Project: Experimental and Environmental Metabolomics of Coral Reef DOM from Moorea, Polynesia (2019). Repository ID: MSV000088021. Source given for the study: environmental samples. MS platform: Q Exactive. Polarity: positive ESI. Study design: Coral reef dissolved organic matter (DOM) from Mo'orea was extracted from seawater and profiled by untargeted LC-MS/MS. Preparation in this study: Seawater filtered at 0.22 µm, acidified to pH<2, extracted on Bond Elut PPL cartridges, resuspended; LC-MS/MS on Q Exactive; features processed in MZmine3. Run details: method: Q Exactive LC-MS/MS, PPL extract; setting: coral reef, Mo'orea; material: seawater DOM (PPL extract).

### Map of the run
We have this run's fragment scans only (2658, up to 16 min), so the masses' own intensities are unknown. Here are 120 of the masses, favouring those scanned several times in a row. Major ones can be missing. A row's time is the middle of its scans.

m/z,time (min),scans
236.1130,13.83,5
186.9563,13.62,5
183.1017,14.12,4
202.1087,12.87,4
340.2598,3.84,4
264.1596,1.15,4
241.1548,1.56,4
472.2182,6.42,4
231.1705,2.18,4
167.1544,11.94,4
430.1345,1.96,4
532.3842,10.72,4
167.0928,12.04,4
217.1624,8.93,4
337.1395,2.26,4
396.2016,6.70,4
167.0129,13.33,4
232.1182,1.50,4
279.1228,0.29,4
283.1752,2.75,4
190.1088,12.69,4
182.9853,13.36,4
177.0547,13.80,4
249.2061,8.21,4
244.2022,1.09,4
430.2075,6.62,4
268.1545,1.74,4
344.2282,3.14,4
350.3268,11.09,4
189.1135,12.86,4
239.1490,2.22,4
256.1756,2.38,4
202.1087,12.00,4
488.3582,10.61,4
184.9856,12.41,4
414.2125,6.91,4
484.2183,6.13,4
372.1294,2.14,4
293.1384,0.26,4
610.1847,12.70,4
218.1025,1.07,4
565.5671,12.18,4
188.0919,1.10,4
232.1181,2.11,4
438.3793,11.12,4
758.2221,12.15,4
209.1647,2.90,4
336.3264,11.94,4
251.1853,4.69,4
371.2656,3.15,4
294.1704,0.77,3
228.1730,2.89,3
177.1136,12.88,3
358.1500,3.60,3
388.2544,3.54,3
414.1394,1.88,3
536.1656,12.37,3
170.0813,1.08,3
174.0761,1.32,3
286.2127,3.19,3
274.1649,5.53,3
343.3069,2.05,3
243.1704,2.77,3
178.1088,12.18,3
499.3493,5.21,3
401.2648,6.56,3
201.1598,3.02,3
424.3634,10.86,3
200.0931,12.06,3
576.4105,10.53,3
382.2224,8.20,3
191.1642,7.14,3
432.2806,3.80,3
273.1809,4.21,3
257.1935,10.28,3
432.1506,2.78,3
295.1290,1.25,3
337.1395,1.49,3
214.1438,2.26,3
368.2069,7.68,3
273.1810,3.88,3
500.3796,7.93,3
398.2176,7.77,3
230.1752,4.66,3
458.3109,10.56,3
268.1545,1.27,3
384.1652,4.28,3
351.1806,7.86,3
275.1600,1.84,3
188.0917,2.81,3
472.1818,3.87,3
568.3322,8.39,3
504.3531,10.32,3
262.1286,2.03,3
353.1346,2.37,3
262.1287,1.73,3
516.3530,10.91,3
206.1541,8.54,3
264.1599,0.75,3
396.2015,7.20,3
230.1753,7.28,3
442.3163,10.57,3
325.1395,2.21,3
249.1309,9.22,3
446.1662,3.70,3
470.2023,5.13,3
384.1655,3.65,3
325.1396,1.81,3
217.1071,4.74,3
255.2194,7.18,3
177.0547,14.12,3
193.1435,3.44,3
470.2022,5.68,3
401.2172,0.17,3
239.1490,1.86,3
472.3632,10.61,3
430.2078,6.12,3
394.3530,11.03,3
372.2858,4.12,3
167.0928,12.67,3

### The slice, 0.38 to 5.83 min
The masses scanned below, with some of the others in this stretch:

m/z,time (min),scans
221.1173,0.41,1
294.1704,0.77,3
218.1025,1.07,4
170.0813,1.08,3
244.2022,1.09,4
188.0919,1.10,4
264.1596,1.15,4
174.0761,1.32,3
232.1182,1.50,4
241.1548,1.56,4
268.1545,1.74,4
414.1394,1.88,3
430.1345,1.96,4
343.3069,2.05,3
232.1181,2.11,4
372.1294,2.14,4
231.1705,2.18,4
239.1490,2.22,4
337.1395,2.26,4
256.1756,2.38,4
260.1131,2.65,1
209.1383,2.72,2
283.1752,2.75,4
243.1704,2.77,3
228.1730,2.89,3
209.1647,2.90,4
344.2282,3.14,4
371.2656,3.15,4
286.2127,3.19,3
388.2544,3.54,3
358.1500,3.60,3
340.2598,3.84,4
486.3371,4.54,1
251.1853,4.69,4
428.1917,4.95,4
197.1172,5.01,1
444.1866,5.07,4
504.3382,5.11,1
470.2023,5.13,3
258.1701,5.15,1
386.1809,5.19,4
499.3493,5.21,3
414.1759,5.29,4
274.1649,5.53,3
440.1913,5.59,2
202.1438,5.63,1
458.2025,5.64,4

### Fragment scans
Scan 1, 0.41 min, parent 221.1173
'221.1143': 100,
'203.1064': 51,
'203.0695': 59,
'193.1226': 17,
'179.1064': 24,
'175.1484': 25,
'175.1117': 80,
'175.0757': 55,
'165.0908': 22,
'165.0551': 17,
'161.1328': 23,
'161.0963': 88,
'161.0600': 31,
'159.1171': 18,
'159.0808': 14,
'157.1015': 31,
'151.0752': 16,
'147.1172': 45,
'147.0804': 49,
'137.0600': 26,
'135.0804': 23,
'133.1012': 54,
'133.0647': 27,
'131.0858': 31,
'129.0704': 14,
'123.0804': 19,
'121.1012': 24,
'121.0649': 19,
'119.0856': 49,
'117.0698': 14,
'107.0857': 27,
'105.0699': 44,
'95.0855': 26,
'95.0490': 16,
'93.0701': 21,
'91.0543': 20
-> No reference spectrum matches. No formula scored well. Neutral losses: H2O to 203.1064, CH2O2 to 175.1117, C2H6O to 175.0757, C2H4O2 to 161.0963. Fragments with one fitting formula: 161.1328 C12H17+, 159.1171 C12H15+, 157.1015 C12H13+, 147.1172 C11H15+, 137.0600 C8H9O2+, 135.0804 C9H11O+, 133.1012 C10H13+, 131.0858 C10H11+, 129.0704 C10H9+, 123.0804 C8H11O+, 121.1012 C9H13+, 121.0649 C8H9O+, 119.0856 C9H11+, 117.0698 C9H9+, 107.0857 C8H11+, 105.0699 C8H9+, 95.0855 C7H11+, 95.0490 C6H7O+, 93.0701 C7H9+, 91.0543 C7H7+. Often a marker: 91.0543 (benzyl or tropylium); isomers are possible.

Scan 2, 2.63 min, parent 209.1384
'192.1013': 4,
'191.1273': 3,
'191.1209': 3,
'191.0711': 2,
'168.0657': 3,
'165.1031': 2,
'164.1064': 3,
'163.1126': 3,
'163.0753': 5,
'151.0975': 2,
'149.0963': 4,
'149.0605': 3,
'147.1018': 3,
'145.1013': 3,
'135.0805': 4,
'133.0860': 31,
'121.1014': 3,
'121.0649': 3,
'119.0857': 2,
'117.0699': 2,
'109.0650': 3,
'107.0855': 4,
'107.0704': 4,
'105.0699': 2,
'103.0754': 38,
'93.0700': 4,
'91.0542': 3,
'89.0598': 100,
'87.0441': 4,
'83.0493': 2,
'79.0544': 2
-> C9H21O5+; most likely C9H20O5 as [M+H]+. No structure assigned. Confidence 0.97. Likely class: Organooxygen compounds.
Annotated peaks:
133.0860: C6H13O3+ loss of C3H8O2
103.0754: C5H11O2+ loss of C4H10O3
89.0598: C4H9O2+ loss of C5H12O3
87.0441: C4H7O2+

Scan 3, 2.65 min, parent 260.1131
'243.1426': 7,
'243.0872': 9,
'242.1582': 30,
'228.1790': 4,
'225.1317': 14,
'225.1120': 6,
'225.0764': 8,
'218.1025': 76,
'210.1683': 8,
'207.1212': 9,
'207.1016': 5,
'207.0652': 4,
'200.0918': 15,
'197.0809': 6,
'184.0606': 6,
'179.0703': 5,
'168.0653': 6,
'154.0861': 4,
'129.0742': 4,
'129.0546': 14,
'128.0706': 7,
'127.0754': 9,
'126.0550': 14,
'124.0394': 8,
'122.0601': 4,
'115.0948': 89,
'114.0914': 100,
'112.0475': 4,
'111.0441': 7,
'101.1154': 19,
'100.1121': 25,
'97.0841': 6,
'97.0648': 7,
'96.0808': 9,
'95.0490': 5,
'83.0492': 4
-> Best ion formula, uncertain: C11H18NO6+. Confidence 0.81.
Annotated peaks:
243.0872: C11H15O6+ loss of NH3
225.0764: C11H13O5+ loss of H2O + NH3
218.1025: C9H16NO5+ loss of C2H2O
207.0652: C11H11O4+ loss of 2 H2O + NH3
200.0918: C9H14NO4+ loss of C2H4O2
197.0809: C10H13O4+ loss of CH5NO2
184.0606: C8H10NO4+ loss of C3H8O2
179.0703: C10H11O3+
168.0653: C8H10NO3+ loss of C3H8O3
129.0546: C6H9O3+ loss of C5H9NO3
128.0706: C6H10NO2+ loss of C5H8O4
127.0754: C7H11O2+ loss of C4H7NO4
126.0550: C6H8NO2+ loss of C5H10O4
124.0394: C6H6NO2+ loss of C5H12O4
122.0601: C7H8NO+ loss of C4H10O5
114.0914: C6H12NO+ loss of C5H6O5
111.0441: C6H7O2+ loss of C5H11NO4
100.1121: C6H14N+ loss of C5H4O6
97.0648: C6H9O+ loss of C5H9NO5
96.0808: C6H10N+ loss of C5H8O6
95.0490: C6H7O+ loss of C5H11NO5
83.0492: C5H7O+ loss of C6H11NO5

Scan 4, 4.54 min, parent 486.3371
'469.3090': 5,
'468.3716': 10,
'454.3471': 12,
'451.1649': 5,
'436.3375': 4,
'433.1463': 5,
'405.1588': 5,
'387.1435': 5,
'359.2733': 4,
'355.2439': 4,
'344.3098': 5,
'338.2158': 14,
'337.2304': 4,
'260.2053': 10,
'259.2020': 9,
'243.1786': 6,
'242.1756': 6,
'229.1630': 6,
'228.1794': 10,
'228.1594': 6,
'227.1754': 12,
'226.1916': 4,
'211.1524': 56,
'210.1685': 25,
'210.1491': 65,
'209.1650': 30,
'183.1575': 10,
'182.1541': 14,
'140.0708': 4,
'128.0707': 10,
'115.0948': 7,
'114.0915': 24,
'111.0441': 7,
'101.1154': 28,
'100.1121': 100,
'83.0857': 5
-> C24H45N4O6+; most likely C24H44N4O6 as [M+H]+. No structure assigned. The selected precursor is its M+1 isotope peak. Confidence 0.83.

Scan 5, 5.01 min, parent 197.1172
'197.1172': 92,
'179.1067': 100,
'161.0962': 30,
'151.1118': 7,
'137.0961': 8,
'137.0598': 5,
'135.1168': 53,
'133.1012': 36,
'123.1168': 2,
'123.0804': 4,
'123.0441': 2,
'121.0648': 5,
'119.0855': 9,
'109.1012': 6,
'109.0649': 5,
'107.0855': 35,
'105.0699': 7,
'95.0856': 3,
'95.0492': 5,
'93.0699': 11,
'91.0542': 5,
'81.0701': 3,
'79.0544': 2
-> Level 2: Loliolide | C11H16O3 | [M+H]+ | CC1(C)CC(O)CC2(C)OC(=O)C=C12.
Annotated peaks:
197.1172: C11H17O3+ precursor
179.1067: C11H15O2+ loss of H2O
161.0962: C11H13O+ loss of 2 H2O
151.1118: C10H15O+ loss of CH2O2
137.0961: C9H13O+ loss of C2H4O2
137.0598: C8H9O2+ loss of C3H8O
135.1168: C10H15+ loss of CH2O3
133.1012: C10H13+ loss of CH2O2 + H2O
123.1168: C9H15+ loss of C2H2O3
123.0804: C8H11O+ loss of C3H6O2
123.0441: C7H7O2+ loss of C4H10O
121.0648: C8H9O+ loss of C3H8O2
119.0855: C9H11+ loss of C2H6O3
109.1012: C8H13+ loss of C3H4O3
109.0649: C7H9O+ loss of C4H8O2
107.0855: C8H11+ loss of C3H6O3
105.0699: C8H9+ loss of C3H8O3
95.0856: C7H11+ loss of C4H6O3
95.0492: C6H7O+ loss of C5H10O2
93.0699: C7H9+ loss of C4H8O3
91.0542: C7H7+ loss of C4H10O3
81.0701: C6H9+ loss of C5H8O3
79.0544: C6H7+ loss of C5H10O3

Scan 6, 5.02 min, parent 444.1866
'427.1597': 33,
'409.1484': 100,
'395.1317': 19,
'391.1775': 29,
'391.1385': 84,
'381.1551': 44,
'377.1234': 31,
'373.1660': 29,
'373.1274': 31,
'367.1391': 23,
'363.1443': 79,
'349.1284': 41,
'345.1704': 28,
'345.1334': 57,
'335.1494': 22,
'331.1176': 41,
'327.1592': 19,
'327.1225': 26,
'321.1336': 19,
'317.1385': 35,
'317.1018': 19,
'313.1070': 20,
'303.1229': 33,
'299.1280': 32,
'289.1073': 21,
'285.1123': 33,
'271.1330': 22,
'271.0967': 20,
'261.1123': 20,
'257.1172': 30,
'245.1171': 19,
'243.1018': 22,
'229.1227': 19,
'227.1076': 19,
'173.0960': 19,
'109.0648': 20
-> C20H30NO10+; most likely C20H26O10 as [M+NH4]+. No structure assigned. Confidence 0.98.
Annotated peaks:
427.1597: C20H27O10+ loss of NH3
409.1484: C20H25O9+ loss of H2O + NH3
391.1385: C20H23O8+ loss of 2 H2O + NH3
381.1551: C19H25O8+ loss of CH5NO2
377.1234: C19H21O8+
373.1274: C20H21O7+
367.1391: C18H23O8+ loss of C2H7NO2
363.1443: C19H23O7+
349.1284: C18H21O7+
345.1334: C19H21O6+
335.1494: C18H23O6+ loss of C2H7NO4
331.1176: C18H19O6+
327.1225: C19H19O5+
321.1336: C17H21O6+ loss of C3H9NO4
317.1385: C18H21O5+
317.1018: C17H17O6+
313.1070: C18H17O5+
303.1229: C17H19O5+
299.1280: C18H19O4+
285.1123: C17H17O4+
271.1330: C17H19O3+
261.1123: C15H17O4+ loss of C5H13NO6
245.1171: C15H17O3+ loss of C5H13NO7
243.1018: C15H15O3+
229.1227: C15H17O2+
227.1076: C15H15O2+
173.0960: C12H13O+
109.0648: C7H9O+

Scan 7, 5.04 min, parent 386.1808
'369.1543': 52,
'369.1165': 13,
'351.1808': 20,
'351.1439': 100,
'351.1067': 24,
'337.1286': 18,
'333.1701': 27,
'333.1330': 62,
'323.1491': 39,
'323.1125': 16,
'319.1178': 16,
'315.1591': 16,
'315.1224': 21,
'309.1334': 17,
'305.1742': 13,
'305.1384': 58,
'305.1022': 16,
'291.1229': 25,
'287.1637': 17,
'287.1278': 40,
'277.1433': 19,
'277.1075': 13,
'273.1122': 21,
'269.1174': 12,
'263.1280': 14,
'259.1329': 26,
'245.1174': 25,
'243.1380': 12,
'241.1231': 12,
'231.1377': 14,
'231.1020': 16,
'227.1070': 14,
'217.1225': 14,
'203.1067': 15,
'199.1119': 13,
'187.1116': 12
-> C18H28NO8+; most likely C18H24O8 as [M+NH4]+. No structure assigned. Confidence 0.99.
Annotated peaks:
369.1543: C18H25O8+ loss of NH3
351.1439: C18H23O7+ loss of H2O + NH3
337.1286: C17H21O7+
333.1330: C18H21O6+ loss of 2 H2O + NH3
323.1491: C17H23O6+ loss of CH5NO2
323.1125: C16H19O7+
319.1178: C17H19O6+
315.1224: C18H19O5+
309.1334: C16H21O6+ loss of C2H7NO2
305.1384: C17H21O5+
305.1022: C16H17O6+
291.1229: C16H19O5+
287.1278: C17H19O4+
277.1433: C16H21O4+ loss of C2H7NO4
277.1075: C15H17O5+
273.1122: C16H17O4+
269.1174: C17H17O3+
263.1280: C15H19O4+ loss of C3H9NO4
259.1329: C16H19O3+
245.1174: C15H17O3+
243.1380: C16H19O2+
241.1231: C16H17O2+
231.1377: C15H19O2+ loss of C3H9NO6
227.1070: C15H15O2+
217.1225: C14H17O2+ loss of C4H11NO6
203.1067: C13H15O2+ loss of C5H13NO6
199.1119: C14H15O+
187.1116: C13H15O+ loss of C5H13NO7

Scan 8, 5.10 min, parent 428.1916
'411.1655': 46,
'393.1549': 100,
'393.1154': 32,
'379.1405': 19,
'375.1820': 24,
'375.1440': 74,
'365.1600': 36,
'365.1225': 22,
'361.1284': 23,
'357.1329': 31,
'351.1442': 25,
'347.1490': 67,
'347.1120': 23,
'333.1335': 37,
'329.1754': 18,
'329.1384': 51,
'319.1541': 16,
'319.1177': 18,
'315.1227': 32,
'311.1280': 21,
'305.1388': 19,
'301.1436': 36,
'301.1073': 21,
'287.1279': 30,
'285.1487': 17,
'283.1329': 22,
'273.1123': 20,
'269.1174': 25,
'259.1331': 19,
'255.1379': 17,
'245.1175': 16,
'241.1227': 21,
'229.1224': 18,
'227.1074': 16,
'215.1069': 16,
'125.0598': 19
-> C20H30NO9+; most likely C20H26O9 as [M+NH4]+. No structure assigned. Confidence 0.98.
Annotated peaks:
411.1655: C20H27O9+ loss of NH3
393.1549: C20H25O8+ loss of H2O + NH3
375.1440: C20H23O7+ loss of 2 H2O + NH3
365.1600: C19H25O7+ loss of CH5NO2
365.1225: C18H21O8+
361.1284: C19H21O7+
357.1329: C20H21O6+
351.1442: C18H23O7+ loss of C2H7NO2
347.1490: C19H23O6+
347.1120: C18H19O7+
333.1335: C18H21O6+
329.1384: C19H21O5+
319.1541: C18H23O5+ loss of C2H7NO4
319.1177: C17H19O6+
315.1227: C18H19O5+
311.1280: C19H19O4+
305.1388: C17H21O5+ loss of C3H9NO4
301.1436: C18H21O4+
301.1073: C17H17O5+
287.1279: C17H19O4+
285.1487: C18H21O3+
283.1329: C18H19O3+
269.1174: C17H17O3+
259.1331: C16H19O3+ loss of C4H11NO6
255.1379: C17H19O2+
245.1175: C15H17O3+ loss of C5H13NO6
229.1224: C15H17O2+ loss of C5H13NO7
227.1074: C15H15O2+
215.1069: C14H15O2+
125.0598: C7H9O2+

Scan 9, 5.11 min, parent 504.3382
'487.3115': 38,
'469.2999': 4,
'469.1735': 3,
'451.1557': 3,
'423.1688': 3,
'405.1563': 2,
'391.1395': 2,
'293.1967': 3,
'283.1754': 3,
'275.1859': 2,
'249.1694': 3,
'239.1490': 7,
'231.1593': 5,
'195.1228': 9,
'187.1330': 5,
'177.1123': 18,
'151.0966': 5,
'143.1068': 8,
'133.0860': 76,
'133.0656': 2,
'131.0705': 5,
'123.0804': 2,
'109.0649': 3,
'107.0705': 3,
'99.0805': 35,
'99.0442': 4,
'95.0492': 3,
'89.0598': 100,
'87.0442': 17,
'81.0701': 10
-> C22H50NO11+; most likely C22H46O11 as [M+NH4]+. No structure assigned. Confidence 0.98. Likely class: Organooxygen compounds.
Annotated peaks:
487.3115: C22H47O11+ loss of NH3
239.1490: C10H23O6+
231.1593: C12H23O4+
195.1228: C8H19O5+
187.1330: C10H19O3+
177.1123: C8H17O4+
151.0966: C6H15O4+
143.1068: C8H15O2+
133.0860: C6H13O3+
131.0705: C6H11O3+
99.0805: C6H11O+
99.0442: C5H7O2+
89.0598: C4H9O2+
87.0442: C4H7O2+
81.0701: C6H9+

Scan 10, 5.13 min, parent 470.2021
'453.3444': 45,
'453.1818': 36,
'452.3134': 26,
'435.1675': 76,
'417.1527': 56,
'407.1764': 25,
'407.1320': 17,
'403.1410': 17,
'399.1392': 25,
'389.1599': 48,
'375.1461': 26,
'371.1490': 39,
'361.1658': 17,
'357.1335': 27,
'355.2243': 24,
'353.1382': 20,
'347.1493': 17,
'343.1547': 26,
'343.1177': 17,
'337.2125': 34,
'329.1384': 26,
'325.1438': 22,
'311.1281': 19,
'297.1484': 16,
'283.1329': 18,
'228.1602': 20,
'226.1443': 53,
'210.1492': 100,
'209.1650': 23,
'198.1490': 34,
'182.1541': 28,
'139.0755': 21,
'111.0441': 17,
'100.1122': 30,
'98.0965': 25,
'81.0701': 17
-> Composition C22H32NO10+; not identified further. Confidence 0.99.
Annotated peaks:
389.1599: C21H25O7+
371.1490: C21H23O6+
361.1658: C20H25O6+ loss of C2H7NO4
357.1335: C20H21O6+
353.1382: C21H21O5+
347.1493: C19H23O6+ loss of C3H9NO4
343.1547: C20H23O5+
343.1177: C19H19O6+
329.1384: C19H21O5+
325.1438: C20H21O4+
311.1281: C19H19O4+
297.1484: C19H21O3+
228.1602: C12H22NO3+
226.1443: C12H20NO3+
210.1492: C12H20NO2+
198.1490: C11H20NO2+
182.1541: C11H20NO+
139.0755: C8H11O2+
111.0441: C6H7O2+
81.0701: C6H9+

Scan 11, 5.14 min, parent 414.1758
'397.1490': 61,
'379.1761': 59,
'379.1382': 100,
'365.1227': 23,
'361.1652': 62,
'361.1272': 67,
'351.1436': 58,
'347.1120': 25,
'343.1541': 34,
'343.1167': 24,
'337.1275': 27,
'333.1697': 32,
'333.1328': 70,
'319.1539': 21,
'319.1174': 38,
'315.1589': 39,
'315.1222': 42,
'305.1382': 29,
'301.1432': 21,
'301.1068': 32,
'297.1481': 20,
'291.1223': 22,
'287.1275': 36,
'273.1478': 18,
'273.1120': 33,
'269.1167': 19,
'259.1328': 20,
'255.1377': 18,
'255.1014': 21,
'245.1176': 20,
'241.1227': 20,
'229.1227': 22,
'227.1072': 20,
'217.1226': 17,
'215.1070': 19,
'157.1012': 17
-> C19H28NO9+; most likely C19H24O9 as [M+NH4]+. No structure assigned. Confidence 0.97.
Annotated peaks:
397.1490: C19H25O9+ loss of NH3
379.1382: C19H23O8+ loss of H2O + NH3
365.1227: C18H21O8+
351.1436: C18H23O7+ loss of CH5NO2
347.1120: C18H19O7+
337.1275: C17H21O7+ loss of C2H7NO2
333.1328: C18H21O6+
319.1539: C18H23O5+ loss of CH5NO4
319.1174: C17H19O6+
315.1222: C18H19O5+
305.1382: C17H21O5+ loss of C2H7NO4
301.1432: C18H21O4+
301.1068: C17H17O5+
291.1223: C16H19O5+ loss of C3H9NO4
287.1275: C17H19O4+
273.1120: C16H17O4+
269.1167: C17H17O3+
259.1328: C16H19O3+ loss of C3H9NO6
255.1377: C17H19O2+
255.1014: C16H15O3+
245.1176: C15H17O3+ loss of C4H11NO6
241.1227: C16H17O2+
229.1227: C15H17O2+ loss of C4H11NO7
227.1072: C15H15O2+
217.1226: C14H17O2+ loss of C5H11NO7
215.1070: C14H15O2+ loss of C5H13NO7
157.1012: C12H13+

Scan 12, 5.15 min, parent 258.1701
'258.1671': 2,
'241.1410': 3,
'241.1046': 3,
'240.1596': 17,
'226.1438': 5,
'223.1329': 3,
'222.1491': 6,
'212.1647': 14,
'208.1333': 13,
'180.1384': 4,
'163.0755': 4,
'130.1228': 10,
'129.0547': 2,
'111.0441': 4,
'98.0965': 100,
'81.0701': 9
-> C13H24NO4+; most likely C13H23NO4 as [M+H]+. No structure assigned. Confidence 0.89.
Annotated peaks:
258.1671: C13H24NO4+ precursor
240.1596: C13H22NO3+ loss of H2O
226.1438: C12H20NO3+ loss of CH4O
222.1491: C13H20NO2+ loss of 2 H2O
212.1647: C12H22NO2+ loss of CH2O2
208.1333: C12H18NO2+
180.1384: C11H18NO+ loss of C2H6O3
163.0755: C10H11O2+
130.1228: C7H16NO+ loss of C6H8O3
98.0965: C6H12N+ loss of C7H12O4
81.0701: C6H9+ loss of C7H15NO4
Structure candidates for C13H23NO4 [M+H]+, most likely first:
6-[[(1S,2S)-2-methoxycyclohexyl]amino]-6-oxohexanoic acid, COC1CCCCC1NC(=O)CCCCC(=O)O 0.39
COC1CC(NC(=O)CCCCC(=O)O)C1(C)C 0.07
other 0.54

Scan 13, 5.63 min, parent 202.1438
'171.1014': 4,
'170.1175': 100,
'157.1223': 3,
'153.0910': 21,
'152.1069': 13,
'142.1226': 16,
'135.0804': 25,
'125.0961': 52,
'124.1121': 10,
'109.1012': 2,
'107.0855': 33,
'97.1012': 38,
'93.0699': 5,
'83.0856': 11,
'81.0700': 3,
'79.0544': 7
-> Composition C10H20NO3+; not identified further. Confidence 1.00. Likely class: Fatty Acyls.
Annotated peaks:
171.1014: C9H15O3+ loss of CH5N
170.1175: C9H16NO2+ loss of CH4O
153.0910: C9H13O2+
152.1069: C9H14NO+
142.1226: C8H16NO+ loss of C2H4O2
135.0804: C9H11O+
125.0961: C8H13O+ loss of C2H7NO2
124.1121: C8H14N+ loss of C2H6O3
107.0855: C8H11+
97.1012: C7H13+ loss of C3H7NO3
93.0699: C7H9+
83.0856: C6H11+ loss of C4H9NO3
79.0544: C6H7+

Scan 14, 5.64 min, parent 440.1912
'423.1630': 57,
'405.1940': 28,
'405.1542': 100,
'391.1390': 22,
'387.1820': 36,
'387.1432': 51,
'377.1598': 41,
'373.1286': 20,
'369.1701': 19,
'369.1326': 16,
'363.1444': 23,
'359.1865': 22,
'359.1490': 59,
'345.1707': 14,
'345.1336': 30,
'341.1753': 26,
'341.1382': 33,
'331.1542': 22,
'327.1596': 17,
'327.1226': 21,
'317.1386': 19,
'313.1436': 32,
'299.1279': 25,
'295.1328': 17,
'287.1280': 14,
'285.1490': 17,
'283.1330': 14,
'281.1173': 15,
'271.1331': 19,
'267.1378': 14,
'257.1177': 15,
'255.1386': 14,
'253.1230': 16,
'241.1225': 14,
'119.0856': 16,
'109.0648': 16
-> C21H30NO9+; most likely C21H26O9 as [M+NH4]+. No structure assigned. Confidence 0.98.
Annotated peaks:
405.1542: C21H25O8+ loss of H2O + NH3
391.1390: C20H23O8+
387.1432: C21H23O7+ loss of 2 H2O + NH3
377.1598: C20H25O7+ loss of CH5NO2
373.1286: C20H21O7+
369.1326: C21H21O6+
363.1444: C19H23O7+ loss of C2H7NO2
359.1490: C20H23O6+
345.1707: C20H25O5+ loss of CH5NO4
345.1336: C19H21O6+
341.1382: C20H21O5+
331.1542: C19H23O5+ loss of C2H7NO4
327.1596: C20H23O4+
327.1226: C19H19O5+
317.1386: C18H21O5+ loss of C3H9NO4
313.1436: C19H21O4+
299.1279: C18H19O4+
295.1328: C19H19O3+
287.1280: C17H19O4+ loss of C4H11NO5
285.1490: C18H21O3+ loss of C3H9NO6
283.1330: C18H19O3+
281.1173: C18H17O3+
271.1331: C17H19O3+ loss of C4H11NO6
267.1378: C18H19O2+
257.1177: C16H17O3+ loss of C5H13NO6
255.1386: C17H19O2+ loss of C4H11NO7
241.1225: C16H17O2+ loss of C5H13NO7
119.0856: C9H11+
109.0648: C7H9O+

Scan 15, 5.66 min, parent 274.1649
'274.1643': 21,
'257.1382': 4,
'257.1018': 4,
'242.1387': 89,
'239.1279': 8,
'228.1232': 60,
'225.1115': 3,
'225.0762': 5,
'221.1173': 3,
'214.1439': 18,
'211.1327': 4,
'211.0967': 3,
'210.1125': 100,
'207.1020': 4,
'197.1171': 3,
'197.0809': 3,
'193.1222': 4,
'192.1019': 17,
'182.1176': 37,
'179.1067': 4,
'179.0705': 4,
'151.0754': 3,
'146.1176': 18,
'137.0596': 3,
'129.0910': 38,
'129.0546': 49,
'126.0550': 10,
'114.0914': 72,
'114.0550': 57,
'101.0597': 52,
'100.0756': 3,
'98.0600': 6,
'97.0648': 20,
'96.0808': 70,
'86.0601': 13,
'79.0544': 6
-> Composition C13H24NO5+; not identified further. Confidence 1.00.
Annotated peaks:
274.1643: C13H24NO5+ precursor
257.1382: C13H21O5+ loss of NH3
242.1387: C12H20NO4+ loss of CH4O
239.1279: C13H19O4+ loss of H2O + NH3
228.1232: C11H18NO4+ loss of C2H6O
214.1439: C11H20NO3+ loss of C2H4O2
210.1125: C11H16NO3+
207.1020: C12H15O3+
193.1222: C12H17O2+
192.1019: C11H14NO2+
182.1176: C10H16NO2+ loss of C3H8O3
179.0705: C10H11O3+
146.1176: C7H16NO2+ loss of C6H8O3
129.0910: C7H13O2+ loss of C6H11NO3
129.0546: C6H9O3+ loss of C7H15NO2
126.0550: C6H8NO2+ loss of C7H16O3
114.0914: C6H12NO+ loss of C7H12O4
114.0550: C5H8NO2+ loss of C8H16O3
101.0597: C5H9O2+ loss of C8H15NO3
98.0600: C5H8NO+ loss of C8H16O4
97.0648: C6H9O+ loss of C7H15NO4
96.0808: C6H10N+ loss of C7H14O5
86.0601: C4H8NO+ loss of C9H16O4
79.0544: C6H7+ loss of C7H17NO5

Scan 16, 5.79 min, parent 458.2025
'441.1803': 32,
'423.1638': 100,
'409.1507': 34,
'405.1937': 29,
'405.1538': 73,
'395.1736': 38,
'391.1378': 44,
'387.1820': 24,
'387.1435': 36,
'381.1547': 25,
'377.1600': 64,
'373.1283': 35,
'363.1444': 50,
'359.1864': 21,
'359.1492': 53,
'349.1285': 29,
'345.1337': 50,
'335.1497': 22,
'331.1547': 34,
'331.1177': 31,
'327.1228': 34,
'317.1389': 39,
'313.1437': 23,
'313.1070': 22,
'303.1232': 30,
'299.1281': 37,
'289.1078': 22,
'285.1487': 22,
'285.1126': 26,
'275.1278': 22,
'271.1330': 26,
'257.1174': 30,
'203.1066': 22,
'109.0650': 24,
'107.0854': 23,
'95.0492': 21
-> C21H32NO10+; most likely C21H28O10 as [M+NH4]+. No structure assigned. Confidence 0.97.
Annotated peaks:
409.1507: C20H25O9+
405.1538: C21H25O8+ loss of 2 H2O + NH3
391.1378: C20H23O8+
387.1435: C21H23O7+
381.1547: C19H25O8+ loss of C2H7NO2
377.1600: C20H25O7+
373.1283: C20H21O7+
363.1444: C19H23O7+
359.1492: C20H23O6+
349.1285: C18H21O7+
345.1337: C19H21O6+
335.1497: C18H23O6+ loss of C3H9NO4
331.1547: C19H23O5+
331.1177: C18H19O6+
327.1228: C19H19O5+
317.1389: C18H21O5+
313.1437: C19H21O4+
313.1070: C18H17O5+
299.1281: C18H19O4+
285.1487: C18H21O3+
275.1278: C16H19O4+ loss of C5H13NO6
203.1066: C13H15O2+
109.0650: C7H9O+
107.0854: C8H11+
95.0492: C6H7O+

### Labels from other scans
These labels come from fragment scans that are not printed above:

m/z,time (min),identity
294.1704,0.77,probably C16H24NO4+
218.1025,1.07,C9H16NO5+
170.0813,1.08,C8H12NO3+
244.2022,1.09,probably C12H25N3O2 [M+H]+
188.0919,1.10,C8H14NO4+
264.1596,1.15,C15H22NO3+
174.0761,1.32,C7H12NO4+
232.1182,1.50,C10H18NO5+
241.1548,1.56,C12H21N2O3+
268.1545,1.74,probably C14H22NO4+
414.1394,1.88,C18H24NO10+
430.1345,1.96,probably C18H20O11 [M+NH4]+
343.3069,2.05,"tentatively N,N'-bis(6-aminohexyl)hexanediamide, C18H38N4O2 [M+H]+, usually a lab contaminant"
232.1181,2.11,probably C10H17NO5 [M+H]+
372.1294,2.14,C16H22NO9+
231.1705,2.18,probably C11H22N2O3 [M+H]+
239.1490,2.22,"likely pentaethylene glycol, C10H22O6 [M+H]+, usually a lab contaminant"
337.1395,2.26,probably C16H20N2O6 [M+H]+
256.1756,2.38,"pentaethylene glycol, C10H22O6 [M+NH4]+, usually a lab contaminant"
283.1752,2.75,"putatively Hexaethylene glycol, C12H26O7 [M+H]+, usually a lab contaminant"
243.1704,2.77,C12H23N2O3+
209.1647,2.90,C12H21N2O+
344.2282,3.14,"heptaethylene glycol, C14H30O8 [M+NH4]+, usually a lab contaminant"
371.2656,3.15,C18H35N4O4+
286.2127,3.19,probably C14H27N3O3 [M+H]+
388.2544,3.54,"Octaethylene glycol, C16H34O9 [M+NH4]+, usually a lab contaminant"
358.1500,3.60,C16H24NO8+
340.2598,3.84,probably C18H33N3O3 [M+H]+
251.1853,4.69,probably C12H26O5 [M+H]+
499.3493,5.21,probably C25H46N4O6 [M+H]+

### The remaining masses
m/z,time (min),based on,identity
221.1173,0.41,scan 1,no label
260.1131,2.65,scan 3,tentatively C11H18NO6+
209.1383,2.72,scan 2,probably C9H20O5 [M+H]+
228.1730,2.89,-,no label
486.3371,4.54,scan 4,perhaps an isotope peak of C24H45N4O6+
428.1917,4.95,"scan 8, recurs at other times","probably C20H26O9 [M+NH4]+ (perhaps background, or a peak's tail)"
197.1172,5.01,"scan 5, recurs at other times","putatively Loliolide, C11H16O3 [M+H]+ (perhaps background, or a peak's tail)"
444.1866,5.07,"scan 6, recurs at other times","probably C20H26O10 [M+NH4]+ (perhaps background, or a peak's tail)"
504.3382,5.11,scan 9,"probably C22H46O11 [M+NH4]+, in a PEG-type series, so probably a contaminant"
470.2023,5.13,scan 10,C22H32NO10+
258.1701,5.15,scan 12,probably C13H23NO4 [M+H]+
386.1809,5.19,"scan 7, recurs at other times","probably C18H24O8 [M+NH4]+ (perhaps background, or a peak's tail)"
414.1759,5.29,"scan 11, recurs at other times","probably C19H24O9 [M+NH4]+ (perhaps background, or a peak's tail)"
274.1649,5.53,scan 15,C13H24NO5+
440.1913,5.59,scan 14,probably C21H26O9 [M+NH4]+
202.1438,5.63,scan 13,C10H20NO3+
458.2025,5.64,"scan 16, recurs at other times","probably C21H28O10 [M+NH4]+ (perhaps background, or a peak's tail)"